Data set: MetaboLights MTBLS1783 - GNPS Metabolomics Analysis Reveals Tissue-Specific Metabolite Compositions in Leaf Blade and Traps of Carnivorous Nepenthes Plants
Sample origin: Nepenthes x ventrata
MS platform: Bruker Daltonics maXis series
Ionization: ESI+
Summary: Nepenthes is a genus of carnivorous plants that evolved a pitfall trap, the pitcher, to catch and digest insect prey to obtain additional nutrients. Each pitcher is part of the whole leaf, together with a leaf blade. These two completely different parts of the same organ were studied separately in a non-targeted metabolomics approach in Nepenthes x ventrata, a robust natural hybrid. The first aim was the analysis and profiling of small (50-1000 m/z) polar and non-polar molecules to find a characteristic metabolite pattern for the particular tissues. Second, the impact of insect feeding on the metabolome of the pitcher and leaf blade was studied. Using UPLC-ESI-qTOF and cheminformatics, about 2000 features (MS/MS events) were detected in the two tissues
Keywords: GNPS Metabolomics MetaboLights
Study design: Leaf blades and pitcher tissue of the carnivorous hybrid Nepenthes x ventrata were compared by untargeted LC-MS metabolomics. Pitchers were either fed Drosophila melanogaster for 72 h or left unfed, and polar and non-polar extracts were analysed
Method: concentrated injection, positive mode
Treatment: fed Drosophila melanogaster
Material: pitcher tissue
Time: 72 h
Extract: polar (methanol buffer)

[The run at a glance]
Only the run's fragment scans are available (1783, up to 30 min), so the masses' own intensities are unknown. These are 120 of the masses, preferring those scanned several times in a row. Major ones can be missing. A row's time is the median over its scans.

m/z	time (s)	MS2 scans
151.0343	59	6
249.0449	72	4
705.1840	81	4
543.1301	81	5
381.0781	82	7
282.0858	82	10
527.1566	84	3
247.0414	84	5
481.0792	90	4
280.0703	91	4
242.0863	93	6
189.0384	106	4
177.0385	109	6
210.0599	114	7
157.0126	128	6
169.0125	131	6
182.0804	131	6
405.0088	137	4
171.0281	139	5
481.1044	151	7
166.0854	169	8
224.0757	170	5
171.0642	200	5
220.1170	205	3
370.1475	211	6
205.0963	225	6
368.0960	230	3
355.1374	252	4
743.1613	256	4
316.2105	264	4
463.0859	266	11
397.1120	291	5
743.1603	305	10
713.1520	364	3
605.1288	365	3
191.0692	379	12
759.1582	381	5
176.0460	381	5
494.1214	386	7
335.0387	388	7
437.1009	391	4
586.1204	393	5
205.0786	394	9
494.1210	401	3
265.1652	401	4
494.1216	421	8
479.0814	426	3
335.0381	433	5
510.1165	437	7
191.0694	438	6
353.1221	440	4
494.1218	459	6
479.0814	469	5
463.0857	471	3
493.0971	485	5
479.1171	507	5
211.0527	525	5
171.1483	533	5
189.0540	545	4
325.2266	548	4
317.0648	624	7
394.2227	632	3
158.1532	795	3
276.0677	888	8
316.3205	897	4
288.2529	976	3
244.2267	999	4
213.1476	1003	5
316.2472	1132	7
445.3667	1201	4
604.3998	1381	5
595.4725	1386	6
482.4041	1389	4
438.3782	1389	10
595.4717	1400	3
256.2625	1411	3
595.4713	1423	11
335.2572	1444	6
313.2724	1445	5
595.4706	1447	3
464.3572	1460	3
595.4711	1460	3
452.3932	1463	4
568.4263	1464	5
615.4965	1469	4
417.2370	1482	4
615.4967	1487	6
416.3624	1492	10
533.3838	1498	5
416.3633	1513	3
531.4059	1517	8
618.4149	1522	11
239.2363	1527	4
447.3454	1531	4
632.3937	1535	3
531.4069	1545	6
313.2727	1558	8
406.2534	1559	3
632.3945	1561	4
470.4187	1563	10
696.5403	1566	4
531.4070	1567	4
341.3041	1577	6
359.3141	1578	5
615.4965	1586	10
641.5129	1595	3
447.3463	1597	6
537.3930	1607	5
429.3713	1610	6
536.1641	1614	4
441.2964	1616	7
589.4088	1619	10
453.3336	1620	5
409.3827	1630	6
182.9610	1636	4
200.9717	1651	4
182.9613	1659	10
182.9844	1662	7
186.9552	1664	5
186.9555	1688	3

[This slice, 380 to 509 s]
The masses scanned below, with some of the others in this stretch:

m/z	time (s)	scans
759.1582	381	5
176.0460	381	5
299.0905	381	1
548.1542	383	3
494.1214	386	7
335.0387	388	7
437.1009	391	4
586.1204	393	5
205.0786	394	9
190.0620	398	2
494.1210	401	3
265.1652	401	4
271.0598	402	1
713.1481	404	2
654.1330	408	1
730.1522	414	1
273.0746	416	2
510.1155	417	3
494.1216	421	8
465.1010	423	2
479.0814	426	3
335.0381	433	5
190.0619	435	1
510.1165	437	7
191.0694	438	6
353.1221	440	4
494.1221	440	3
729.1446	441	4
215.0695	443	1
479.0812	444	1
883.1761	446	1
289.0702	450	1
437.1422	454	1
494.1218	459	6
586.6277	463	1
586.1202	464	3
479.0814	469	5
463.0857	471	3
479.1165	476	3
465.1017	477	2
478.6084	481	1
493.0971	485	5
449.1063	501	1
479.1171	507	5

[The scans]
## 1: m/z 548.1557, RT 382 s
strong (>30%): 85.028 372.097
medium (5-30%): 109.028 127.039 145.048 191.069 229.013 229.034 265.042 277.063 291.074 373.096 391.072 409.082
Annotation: Small ions: 127.039 C6H7O3+, 85.028 C4H5O2+. No formula scored well. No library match.

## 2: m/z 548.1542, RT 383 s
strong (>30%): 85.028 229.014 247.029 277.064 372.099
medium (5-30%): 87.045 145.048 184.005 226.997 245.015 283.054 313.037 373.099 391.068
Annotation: Small ions: 85.028 C4H5O2+. No formula scored well. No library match.

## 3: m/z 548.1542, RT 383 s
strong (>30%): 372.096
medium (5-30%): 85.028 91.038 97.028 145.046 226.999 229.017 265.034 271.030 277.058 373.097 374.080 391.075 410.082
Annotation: Small ions: 91.038 C3H7O3+, 85.028 C4H5O2+. No formula scored well. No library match.

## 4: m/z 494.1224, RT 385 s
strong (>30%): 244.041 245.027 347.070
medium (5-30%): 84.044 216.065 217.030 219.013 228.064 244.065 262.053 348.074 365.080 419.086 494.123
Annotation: C21H24N3O9S+; most likely C21H23N3O9S as [M+H]+. No structure assigned. Class: Carboxylic acids and derivatives.
Candidates for C21H23N3O9S [M+H]+, with the chance of each: CC1=C(SCC(NC(=O)CCC(N)C(=O)O)C(=O)NCC(=O)O)C(=O)c2c(O)cccc2C1=O: 0.50; other: 0.50
Peak formulas, by exact mass: m/z 84.044 C4H6NO+; m/z 219.013 C7H7O8+; m/z 244.065 C6H14NO9+; m/z 347.070 C16H15N2O5S+; m/z 365.080 C16H17N2O6S+; m/z 494.123 precursor

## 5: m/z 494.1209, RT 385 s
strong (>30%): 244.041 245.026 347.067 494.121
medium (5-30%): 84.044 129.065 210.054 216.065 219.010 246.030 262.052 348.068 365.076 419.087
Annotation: C21H24N3O9S+; most likely C21H23N3O9S as [M+H]+. No structure assigned. Class: Carboxylic acids and derivatives.
Candidates for C21H23N3O9S [M+H]+, with the chance of each: CC1=C(SCC(NC(=O)CCC(N)C(=O)O)C(=O)NCC(=O)O)C(=O)c2c(O)cccc2C1=O: 0.50; other: 0.50
Peak formulas, by exact mass: m/z 84.044 C4H6NO+; m/z 129.065 C5H9N2O2+; m/z 219.010 C11H7O3S+; m/z 245.026 C13H9O3S+; m/z 262.052 C13H12NO3S+; m/z 365.076 C19H13N2O6+; m/z 419.087 C19H19N2O7S+; m/z 494.121 precursor

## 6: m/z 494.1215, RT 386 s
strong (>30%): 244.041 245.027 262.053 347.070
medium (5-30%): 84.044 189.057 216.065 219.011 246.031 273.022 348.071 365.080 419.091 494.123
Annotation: [M+H]+ of C21H23N3O9S; a weak lead is CC1=C(SCC(NC(=O)CCC(N)C(=O)O)C(=O)NCC(=O)O)C(=O)c2c(O)cccc2C1=O or something close to it. Class: Carboxylic acids and derivatives.
Peak formulas, by exact mass: m/z 84.044 C4H6NO+; m/z 219.011 C11H7O3S+; m/z 347.070 C16H15N2O5S+; m/z 365.080 C16H17N2O6S+; m/z 419.091 C19H19N2O7S+; m/z 494.123 precursor

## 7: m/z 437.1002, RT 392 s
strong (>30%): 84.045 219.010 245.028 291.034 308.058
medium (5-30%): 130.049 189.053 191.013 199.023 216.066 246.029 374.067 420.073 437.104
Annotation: C19H21N2O8S+; most likely C19H20N2O8S as [M+H]+. No structure assigned. Class: Carboxylic acids and derivatives.
Candidates for C19H20N2O8S [M+H]+, with the chance of each: CC1=C(SCC(NC(=O)CCC(N)C(=O)O)C(=O)O)C(=O)c2c(O)cccc2C1=O (in silico): 0.13; other: 0.87
Peak formulas, by exact mass: m/z 84.045 C4H6NO+; m/z 130.049 C5H8NO3+; m/z 199.023 C8H7O6+; m/z 216.066 C12H10NO3+; m/z 219.010 C11H7O3S+; m/z 245.028 C9H9O8+; m/z 291.034 C17H9NO2S+•; m/z 308.058 C14H14NO5S+; m/z 374.067 C18H16NO6S+; m/z 420.073 C19H18NO8S+; m/z 437.104 precursor

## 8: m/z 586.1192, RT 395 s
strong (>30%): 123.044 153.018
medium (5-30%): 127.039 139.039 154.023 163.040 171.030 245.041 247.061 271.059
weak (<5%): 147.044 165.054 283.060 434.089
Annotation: Tentative composition C24H28NO14S+. This scan alone may not settle the call.
Peak formulas, by exact mass: m/z 123.044 C7H7O2+; m/z 127.039 C6H7O3+; m/z 139.039 C7H7O3+; m/z 147.044 C9H7O2+; m/z 153.018 C7H5O4+; m/z 165.054 C9H9O3+; m/z 245.041 C17H9S+; m/z 247.061 C13H11O5+; m/z 283.060 C16H11O5+

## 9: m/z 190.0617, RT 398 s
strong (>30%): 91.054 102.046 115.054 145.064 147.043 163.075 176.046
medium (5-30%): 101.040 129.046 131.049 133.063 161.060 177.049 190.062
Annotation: Tentative composition C9H8N3O2+. This scan alone may not settle the call.

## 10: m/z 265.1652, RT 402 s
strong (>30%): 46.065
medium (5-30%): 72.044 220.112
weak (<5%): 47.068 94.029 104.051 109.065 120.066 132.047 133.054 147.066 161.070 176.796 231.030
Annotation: [M+H]+ of C13H20N4O2; best candidate, uncertain: 3,3'-(4-Methylbenzene-1,3-diyl)bis(1,1-dimethylurea), Cc1ccc(NC(=O)N(C)C)cc1NC(=O)N(C)C. Class: Benzene and substituted derivatives.
Candidates for C13H20N4O2 [M+H]+, with the chance of each: 3,3'-(4-Methylbenzene-1,3-diyl)bis(1,1-dimethylurea), Cc1ccc(NC(=O)N(C)C)cc1NC(=O)N(C)C: 0.59; Cc1c(NC(=O)N(C)C)cccc1NC(=O)N(C)C: 0.19; other: 0.22
Peak formulas, by exact mass: m/z 46.065 C2H8N+; m/z 72.044 C3H6NO+

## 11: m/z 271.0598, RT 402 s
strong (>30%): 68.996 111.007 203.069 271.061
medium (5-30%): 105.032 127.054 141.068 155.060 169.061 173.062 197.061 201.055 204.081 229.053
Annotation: The ion is C15H11O5+.

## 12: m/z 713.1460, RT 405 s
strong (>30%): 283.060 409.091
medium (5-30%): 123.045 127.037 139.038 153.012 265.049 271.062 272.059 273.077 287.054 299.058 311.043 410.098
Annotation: C37H29O15+; most likely C37H28O15 as [M+H]+. No structure assigned.
Peak formulas, by exact mass: m/z 123.045 C7H7O2+; m/z 139.038 C7H7O3+; m/z 265.049 C16H9O4+; m/z 283.060 C16H11O5+; m/z 287.054 C15H11O6+; m/z 409.091 C22H17O8+; m/z 410.098 C22H18O8+•

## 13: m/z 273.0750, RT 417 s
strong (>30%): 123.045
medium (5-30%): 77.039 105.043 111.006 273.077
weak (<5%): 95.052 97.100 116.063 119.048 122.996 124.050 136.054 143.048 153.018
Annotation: C15H13O5+; most likely C15H12O5 as [M+H]+. No structure assigned.
Peak formulas, by exact mass: m/z 77.039 C6H5+; m/z 123.045 C7H7O2+; m/z 153.018 C7H5O4+; m/z 273.077 precursor

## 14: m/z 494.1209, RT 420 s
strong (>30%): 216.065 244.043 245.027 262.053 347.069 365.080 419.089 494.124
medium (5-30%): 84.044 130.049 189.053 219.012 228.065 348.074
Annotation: C21H24N3O9S+; most likely C21H23N3O9S as [M+H]+. No structure assigned. Class: Carboxylic acids and derivatives.
Candidates for C21H23N3O9S [M+H]+, with the chance of each: CC1=C(SCC(NC(=O)CCC(N)C(=O)O)C(=O)NCC(=O)O)C(=O)c2c(O)cccc2C1=O: 0.50; other: 0.50
Peak formulas, by exact mass: m/z 84.044 C4H6NO+; m/z 130.049 C5H8NO3+; m/z 189.053 C11H9O3+; m/z 347.069 C16H15N2O5S+; m/z 365.080 C16H17N2O6S+; m/z 419.089 C19H19N2O7S+; m/z 494.124 precursor

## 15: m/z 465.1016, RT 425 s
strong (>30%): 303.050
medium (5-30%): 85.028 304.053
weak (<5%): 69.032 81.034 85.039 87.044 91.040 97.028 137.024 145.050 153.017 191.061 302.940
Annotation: Level 3: C21H20O12 | [M+H]+ | Hyperoside or isomer | Oc1cc(O)cc2oc(-c3ccc(O)c(O)c3)c(OC3OC(CO)C(O)C(O)C3O)c(=O)c12 The spectrum does not separate it from Isoquercitroside (O=c1c(OC2OC(C(O)CO)C(O)C2O)c(-c2ccc(O)c(O)c2)oc2cc(O)cc(O)c12). (Phenylpropanoids and polyketides / Flavonoids).
Peak formulas, by exact mass: m/z 81.034 C5H5O+; m/z 85.028 C4H5O2+; m/z 97.028 C5H5O2+; m/z 303.050 C15H11O7+

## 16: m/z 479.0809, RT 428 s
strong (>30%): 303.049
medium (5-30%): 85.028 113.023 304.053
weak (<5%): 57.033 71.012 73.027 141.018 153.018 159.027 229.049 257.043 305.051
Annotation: C21H18O13, seen as [M+H]+. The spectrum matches Quercetin-3-O-glucuronide, O=C(O)C1OC(Oc2c(-c3ccc(O)c(O)c3)oc3cc(O)cc(O)c3c2=O)C(O)C(O)C1O (MSI level 2). Regioisomers cannot be ruled out by MS2. Class: Phenylpropanoids and polyketides > Flavonoids.
Peak formulas, by exact mass: m/z 57.033 C3H5O+; m/z 71.012 C3H3O2+; m/z 85.028 C4H5O2+; m/z 113.023 C5H5O3+; m/z 141.018 C6H5O4+; m/z 153.018 C7H5O4+; m/z 229.049 C13H9O4+; m/z 257.043 C14H9O5+; m/z 303.049 C15H11O7+

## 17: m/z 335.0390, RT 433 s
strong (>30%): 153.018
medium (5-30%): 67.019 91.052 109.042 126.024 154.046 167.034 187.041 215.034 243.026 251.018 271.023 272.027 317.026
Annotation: C15H11O9+; most likely C15H10O9 as [M+H]+. No structure assigned.
Peak formulas, by exact mass: m/z 153.018 C7H5O4+; m/z 167.034 C8H7O4+; m/z 215.034 C12H7O4+; m/z 251.018 C11H7O7+; m/z 317.026 C15H9O8+

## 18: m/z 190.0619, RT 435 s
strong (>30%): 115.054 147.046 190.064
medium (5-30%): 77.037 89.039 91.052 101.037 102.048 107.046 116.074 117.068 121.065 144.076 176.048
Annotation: Small ions: 121.065 C8H9O+, 115.054 C9H7+, 89.039 C7H5+. No formula scored well. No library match.

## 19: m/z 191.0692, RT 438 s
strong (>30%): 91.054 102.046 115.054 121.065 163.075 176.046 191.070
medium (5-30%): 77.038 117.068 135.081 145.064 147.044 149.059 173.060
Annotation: The ion is C11H11O3+.
Peak formulas, by exact mass: m/z 77.038 C6H5+; m/z 91.054 C7H7+; m/z 102.046 C8H6+•; m/z 115.054 C9H7+; m/z 117.068 C9H9+; m/z 121.065 C8H9O+; m/z 135.081 C9H11O+; m/z 145.064 C10H9O+; m/z 147.044 C9H7O2+; m/z 149.059 C9H9O2+; m/z 163.075 C10H11O2+; m/z 173.060 C11H9O2+; m/z 176.046 C10H8O3+•; m/z 191.070 precursor

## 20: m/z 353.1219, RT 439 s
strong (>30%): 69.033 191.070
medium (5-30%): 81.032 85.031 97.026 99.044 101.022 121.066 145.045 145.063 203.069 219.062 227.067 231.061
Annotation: C17H21O8+; most likely C17H20O8 as [M+H]+. No structure assigned.
Peak formulas, by exact mass: m/z 69.033 C4H5O+; m/z 81.032 C5H5O+; m/z 99.044 C5H7O2+; m/z 101.022 C4H5O3+; m/z 145.063 C10H9O+; m/z 191.070 C11H11O3+; m/z 203.069 C12H11O3+

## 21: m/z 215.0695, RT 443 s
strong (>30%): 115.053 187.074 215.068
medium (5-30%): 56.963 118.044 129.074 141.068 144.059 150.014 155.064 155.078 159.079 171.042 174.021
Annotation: The ion is C13H11O3+.

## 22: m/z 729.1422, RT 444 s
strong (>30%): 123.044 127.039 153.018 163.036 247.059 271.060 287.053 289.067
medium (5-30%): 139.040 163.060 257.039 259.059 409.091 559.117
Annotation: C37H29O16+; most likely C37H28O16 as [M+H]+. No structure assigned.
Peak formulas, by exact mass: m/z 123.044 C7H7O2+; m/z 127.039 C6H7O3+; m/z 153.018 C7H5O4+; m/z 163.060 C6H11O5+; m/z 247.059 C13H11O5+; m/z 259.059 C14H11O5+; m/z 271.060 C15H11O5+; m/z 287.053 C15H11O6+; m/z 409.091 C22H17O8+

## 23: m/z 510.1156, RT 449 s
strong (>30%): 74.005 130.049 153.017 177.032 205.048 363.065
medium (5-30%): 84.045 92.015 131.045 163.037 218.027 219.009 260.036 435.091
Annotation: Small ions: 130.049 C5H8NO3+, 84.045 C4H6NO+. No formula scored well. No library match.

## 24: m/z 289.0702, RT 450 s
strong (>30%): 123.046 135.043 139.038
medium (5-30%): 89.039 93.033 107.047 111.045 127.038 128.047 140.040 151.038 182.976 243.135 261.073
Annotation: The ion is C15H13O6+. This scan alone may not settle the call.
Peak formulas, by exact mass: m/z 89.039 C7H5+; m/z 93.033 C6H5O+; m/z 127.038 C6H7O3+; m/z 135.043 C8H7O2+; m/z 139.038 C7H7O3+; m/z 151.038 C8H7O3+

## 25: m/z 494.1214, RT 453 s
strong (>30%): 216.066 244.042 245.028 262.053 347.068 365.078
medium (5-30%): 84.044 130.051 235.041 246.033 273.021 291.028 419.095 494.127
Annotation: C21H24N3O9S+; most likely C21H23N3O9S as [M+H]+. No structure assigned. Class: Carboxylic acids and derivatives.
Candidates for C21H23N3O9S [M+H]+, with the chance of each: CC1=C(SCC(NC(=O)CCC(N)C(=O)O)C(=O)NCC(=O)O)C(=O)c2c(O)cccc2C1=O: 0.50; other: 0.50
Peak formulas, by exact mass: m/z 84.044 C4H6NO+; m/z 216.066 C12H10NO3+; m/z 235.041 C12H11O3S+; m/z 245.028 C9H9O8+; m/z 262.053 C13H12NO3S+; m/z 273.021 C14H9O4S+; m/z 291.028 C9H11N2O7S+; m/z 347.068 C16H15N2O5S+; m/z 365.078 C16H17N2O6S+

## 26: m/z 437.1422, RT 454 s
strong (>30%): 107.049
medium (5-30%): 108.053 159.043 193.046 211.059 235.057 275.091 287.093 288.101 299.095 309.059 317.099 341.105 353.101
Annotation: [M+H]+ of C21H24O10; a weak lead is Phloridzin, O=C(CCc1ccc(O)cc1)c1c(O)cc(O)cc1OC1OC(CO)C(O)C(O)C1O or something close to it. Class: Flavonoids.
Candidates for C21H24O10 [M+H]+, with the chance of each: Phloridzin, O=C(CCc1ccc(O)cc1)c1c(O)cc(O)cc1OC1OC(CO)C(O)C(O)C1O: 0.22; Trilobatin, O=C(CCc1ccc(O)cc1)c1c(O)cc(OC2OC(CO)C(O)C(O)C2O)cc1O: 0.11; O=C(CCc1ccc(O)cc1)c1c(O)cc(O)cc1OC1OC(O)C(O)C(CO)C1O: 0.08; Nothofagin, O=C(CCc1ccc(O)cc1)c1c(O)cc(O)c(C2OC(CO)C(O)C(O)C2O)c1O: 0.07; O=C(CCc1ccc(OC2OC(CO)C(O)C(O)C2O)cc1)c1c(O)cc(O)cc1O: 0.05; other: 0.47
Peak formulas, by exact mass: m/z 107.049 C7H7O+; m/z 159.043 C10H7O2+; m/z 211.059 C10H11O5+; m/z 275.091 C15H15O5+; m/z 299.095 C10H19O10+; m/z 309.059 C14H13O8+; m/z 353.101 C20H17O6+

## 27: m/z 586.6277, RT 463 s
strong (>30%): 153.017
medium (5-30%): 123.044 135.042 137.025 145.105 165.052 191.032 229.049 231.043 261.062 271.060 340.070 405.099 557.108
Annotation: Small ions: 123.044 C7H7O2+. No formula scored well. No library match.

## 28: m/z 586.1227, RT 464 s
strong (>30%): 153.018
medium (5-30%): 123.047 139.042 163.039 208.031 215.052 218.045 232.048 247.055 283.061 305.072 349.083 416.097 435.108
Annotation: Tentative composition C24H28NO14S+. This scan alone may not settle the call.
Peak formulas, by exact mass: m/z 123.047 C4H11O2S+; m/z 139.042 C4H11O3S+; m/z 153.018 C7H5O4+; m/z 163.039 C9H7O3+; m/z 215.052 C13H11OS+; m/z 218.045 C11H8NO4+; m/z 232.048 C5H14NO7S+; m/z 283.061 C16H11O5+; m/z 305.072 C8H17O12+; m/z 435.108 C21H23O8S+

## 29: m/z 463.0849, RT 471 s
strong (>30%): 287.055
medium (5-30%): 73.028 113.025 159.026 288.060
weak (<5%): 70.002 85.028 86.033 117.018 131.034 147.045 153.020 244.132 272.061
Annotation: [M+H]+ of C21H18O12; probably Kaempferol 3-glucuronide, O=C(O)C1OC(Oc2c(-c3ccc(O)cc3)oc3cc(O)cc(O)c3c2=O)C(O)C(O)C1O or a near isomer. Class: Flavonoids.
Candidates for C21H18O12 [M+H]+, with the chance of each: Kaempferol 3-glucuronide, O=C(O)C1OC(Oc2c(-c3ccc(O)cc3)oc3cc(O)cc(O)c3c2=O)C(O)C(O)C1O: 0.31; other: 0.69
Peak formulas, by exact mass: m/z 73.028 C3H5O2+; m/z 85.028 C4H5O2+; m/z 131.034 C5H7O4+; m/z 287.055 C15H11O6+

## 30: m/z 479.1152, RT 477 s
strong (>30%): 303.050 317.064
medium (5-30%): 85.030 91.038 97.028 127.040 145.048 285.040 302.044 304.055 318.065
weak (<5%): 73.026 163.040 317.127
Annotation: Formula C22H22O12, ion [M+H]+. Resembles Isorhamnetin-3-O-glucoside (COc1cc(-c2oc3cc(O)cc(O)c3c(=O)c2OC2OC(CO)C(O)C(O)C2O)ccc1O) but not peak for peak; possibly an isomer. Belongs to Phenylpropanoids and polyketides > Flavonoids.
Peak formulas, by exact mass: m/z 91.038 C3H7O3+; m/z 97.028 C5H5O2+; m/z 127.040 C6H7O3+; m/z 285.040 C15H9O6+; m/z 303.050 C15H11O7+; m/z 317.064 C16H13O7+

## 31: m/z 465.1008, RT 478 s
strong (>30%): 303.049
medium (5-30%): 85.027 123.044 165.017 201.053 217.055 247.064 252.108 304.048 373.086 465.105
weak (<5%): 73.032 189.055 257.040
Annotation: The ion is C21H21O12+. Class: Flavonoids.
Peak formulas, by exact mass: m/z 123.044 C7H7O2+; m/z 189.055 C11H9O3+; m/z 201.053 C12H9O3+; m/z 217.055 C5H13O9+; m/z 303.049 C15H11O7+; m/z 465.105 precursor

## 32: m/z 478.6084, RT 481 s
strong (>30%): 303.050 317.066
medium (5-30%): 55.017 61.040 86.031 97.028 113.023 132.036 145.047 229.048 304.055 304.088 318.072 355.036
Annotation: Small ions: 113.023 C5H5O3+, 55.017 C3H3O+. No formula scored well. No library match.

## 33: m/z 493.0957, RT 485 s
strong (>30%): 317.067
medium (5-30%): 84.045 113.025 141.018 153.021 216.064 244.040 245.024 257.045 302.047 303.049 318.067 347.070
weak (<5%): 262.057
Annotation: C22H21O13+; most likely C22H20O13 as [M+H]+. No structure assigned. Class: Flavonoids. This scan alone may not settle the call.
Candidates for C22H20O13 [M+H]+, with the chance of each: Methyl quercitin glucuronide, COC(=O)C1OC(Oc2c(-c3ccc(O)c(O)c3)oc3cc(O)cc(O)c3c2=O)C(O)C(O)C1O: 0.14; CC(=O)OC1OC(Oc2c(-c3ccc(O)c(O)c3)oc3cc(O)cc(O)c3c2=O)C(O)C(O)C1O: 0.03; other: 0.83
Peak formulas, by exact mass: m/z 141.018 C6H5O4+; m/z 303.049 C15H11O7+; m/z 317.067 C16H13O7+

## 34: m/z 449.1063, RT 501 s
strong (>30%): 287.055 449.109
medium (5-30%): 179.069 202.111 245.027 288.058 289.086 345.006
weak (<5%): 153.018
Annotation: The ion is C21H21O11+. Class: Flavonoids.
Peak formulas, by exact mass: m/z 153.018 C7H5O4+; m/z 179.069 C10H11O3+; m/z 287.055 C15H11O6+; m/z 289.086 C19H13O3+; m/z 449.109 precursor

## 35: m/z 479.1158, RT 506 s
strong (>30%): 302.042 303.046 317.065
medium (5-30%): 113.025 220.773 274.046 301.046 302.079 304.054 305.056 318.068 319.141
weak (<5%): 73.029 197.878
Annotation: The ion is C22H23O12+. Class: Flavonoids.
Peak formulas, by exact mass: m/z 73.029 C3H5O2+; m/z 302.042 C15H10O7+•; m/z 317.065 C16H13O7+

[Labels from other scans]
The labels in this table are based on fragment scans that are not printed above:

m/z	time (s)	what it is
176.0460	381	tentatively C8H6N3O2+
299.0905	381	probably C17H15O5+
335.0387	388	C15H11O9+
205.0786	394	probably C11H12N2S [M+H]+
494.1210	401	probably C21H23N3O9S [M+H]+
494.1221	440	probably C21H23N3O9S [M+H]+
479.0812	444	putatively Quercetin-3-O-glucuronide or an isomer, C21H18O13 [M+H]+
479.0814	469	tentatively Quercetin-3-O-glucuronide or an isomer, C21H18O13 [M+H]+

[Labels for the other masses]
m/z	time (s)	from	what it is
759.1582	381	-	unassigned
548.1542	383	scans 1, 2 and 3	unassigned
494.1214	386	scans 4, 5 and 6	tentatively CC1=C(SCC(NC(=O)CCC(N)C(=O)O)C(=O)NCC(=O)O)C(=O)c2c(O)cccc2C1=O or an isomer, C21H23N3O9S [M+H]+
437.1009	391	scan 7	probably C19H20N2O8S [M+H]+
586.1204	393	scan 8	tentatively C24H28NO14S+
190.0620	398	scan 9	tentatively C9H8N3O2+
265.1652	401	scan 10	tentatively 3,3'-(4-Methylbenzene-1,3-diyl)bis(1,1-dimethylurea), C13H20N4O2 [M+H]+
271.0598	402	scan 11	probably C15H11O5+
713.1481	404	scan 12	probably C37H28O15 [M+H]+
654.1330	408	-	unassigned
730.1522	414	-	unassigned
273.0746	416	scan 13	probably C15H12O5 [M+H]+
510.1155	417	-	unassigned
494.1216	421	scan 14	probably C21H23N3O9S [M+H]+
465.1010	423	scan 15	tentatively Hyperoside or an isomer, C21H20O12 [M+H]+
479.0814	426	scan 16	putatively Quercetin-3-O-glucuronide or an isomer, C21H18O13 [M+H]+
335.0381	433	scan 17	probably C15H10O9 [M+H]+
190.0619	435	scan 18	unassigned
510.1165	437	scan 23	unassigned
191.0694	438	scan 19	C11H11O3+
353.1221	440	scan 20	probably C17H20O8 [M+H]+
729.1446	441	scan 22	probably C37H28O16 [M+H]+
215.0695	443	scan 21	probably C13H11O3+
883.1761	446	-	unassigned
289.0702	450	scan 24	probably C15H13O6+
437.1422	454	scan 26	tentatively Phloridzin or an isomer, C21H24O10 [M+H]+
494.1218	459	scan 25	probably C21H23N3O9S [M+H]+
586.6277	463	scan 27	unassigned
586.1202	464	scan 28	tentatively C24H28NO14S+
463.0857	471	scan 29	likely Kaempferol 3-glucuronide or an isomer, C21H18O12 [M+H]+
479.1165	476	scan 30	tentatively Isorhamnetin-3-O-glucoside or an isomer, C22H22O12 [M+H]+
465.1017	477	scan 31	C21H21O12+
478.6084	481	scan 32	unassigned
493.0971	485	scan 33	probably C22H20O13 [M+H]+
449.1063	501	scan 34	C21H21O11+
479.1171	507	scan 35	C22H23O12+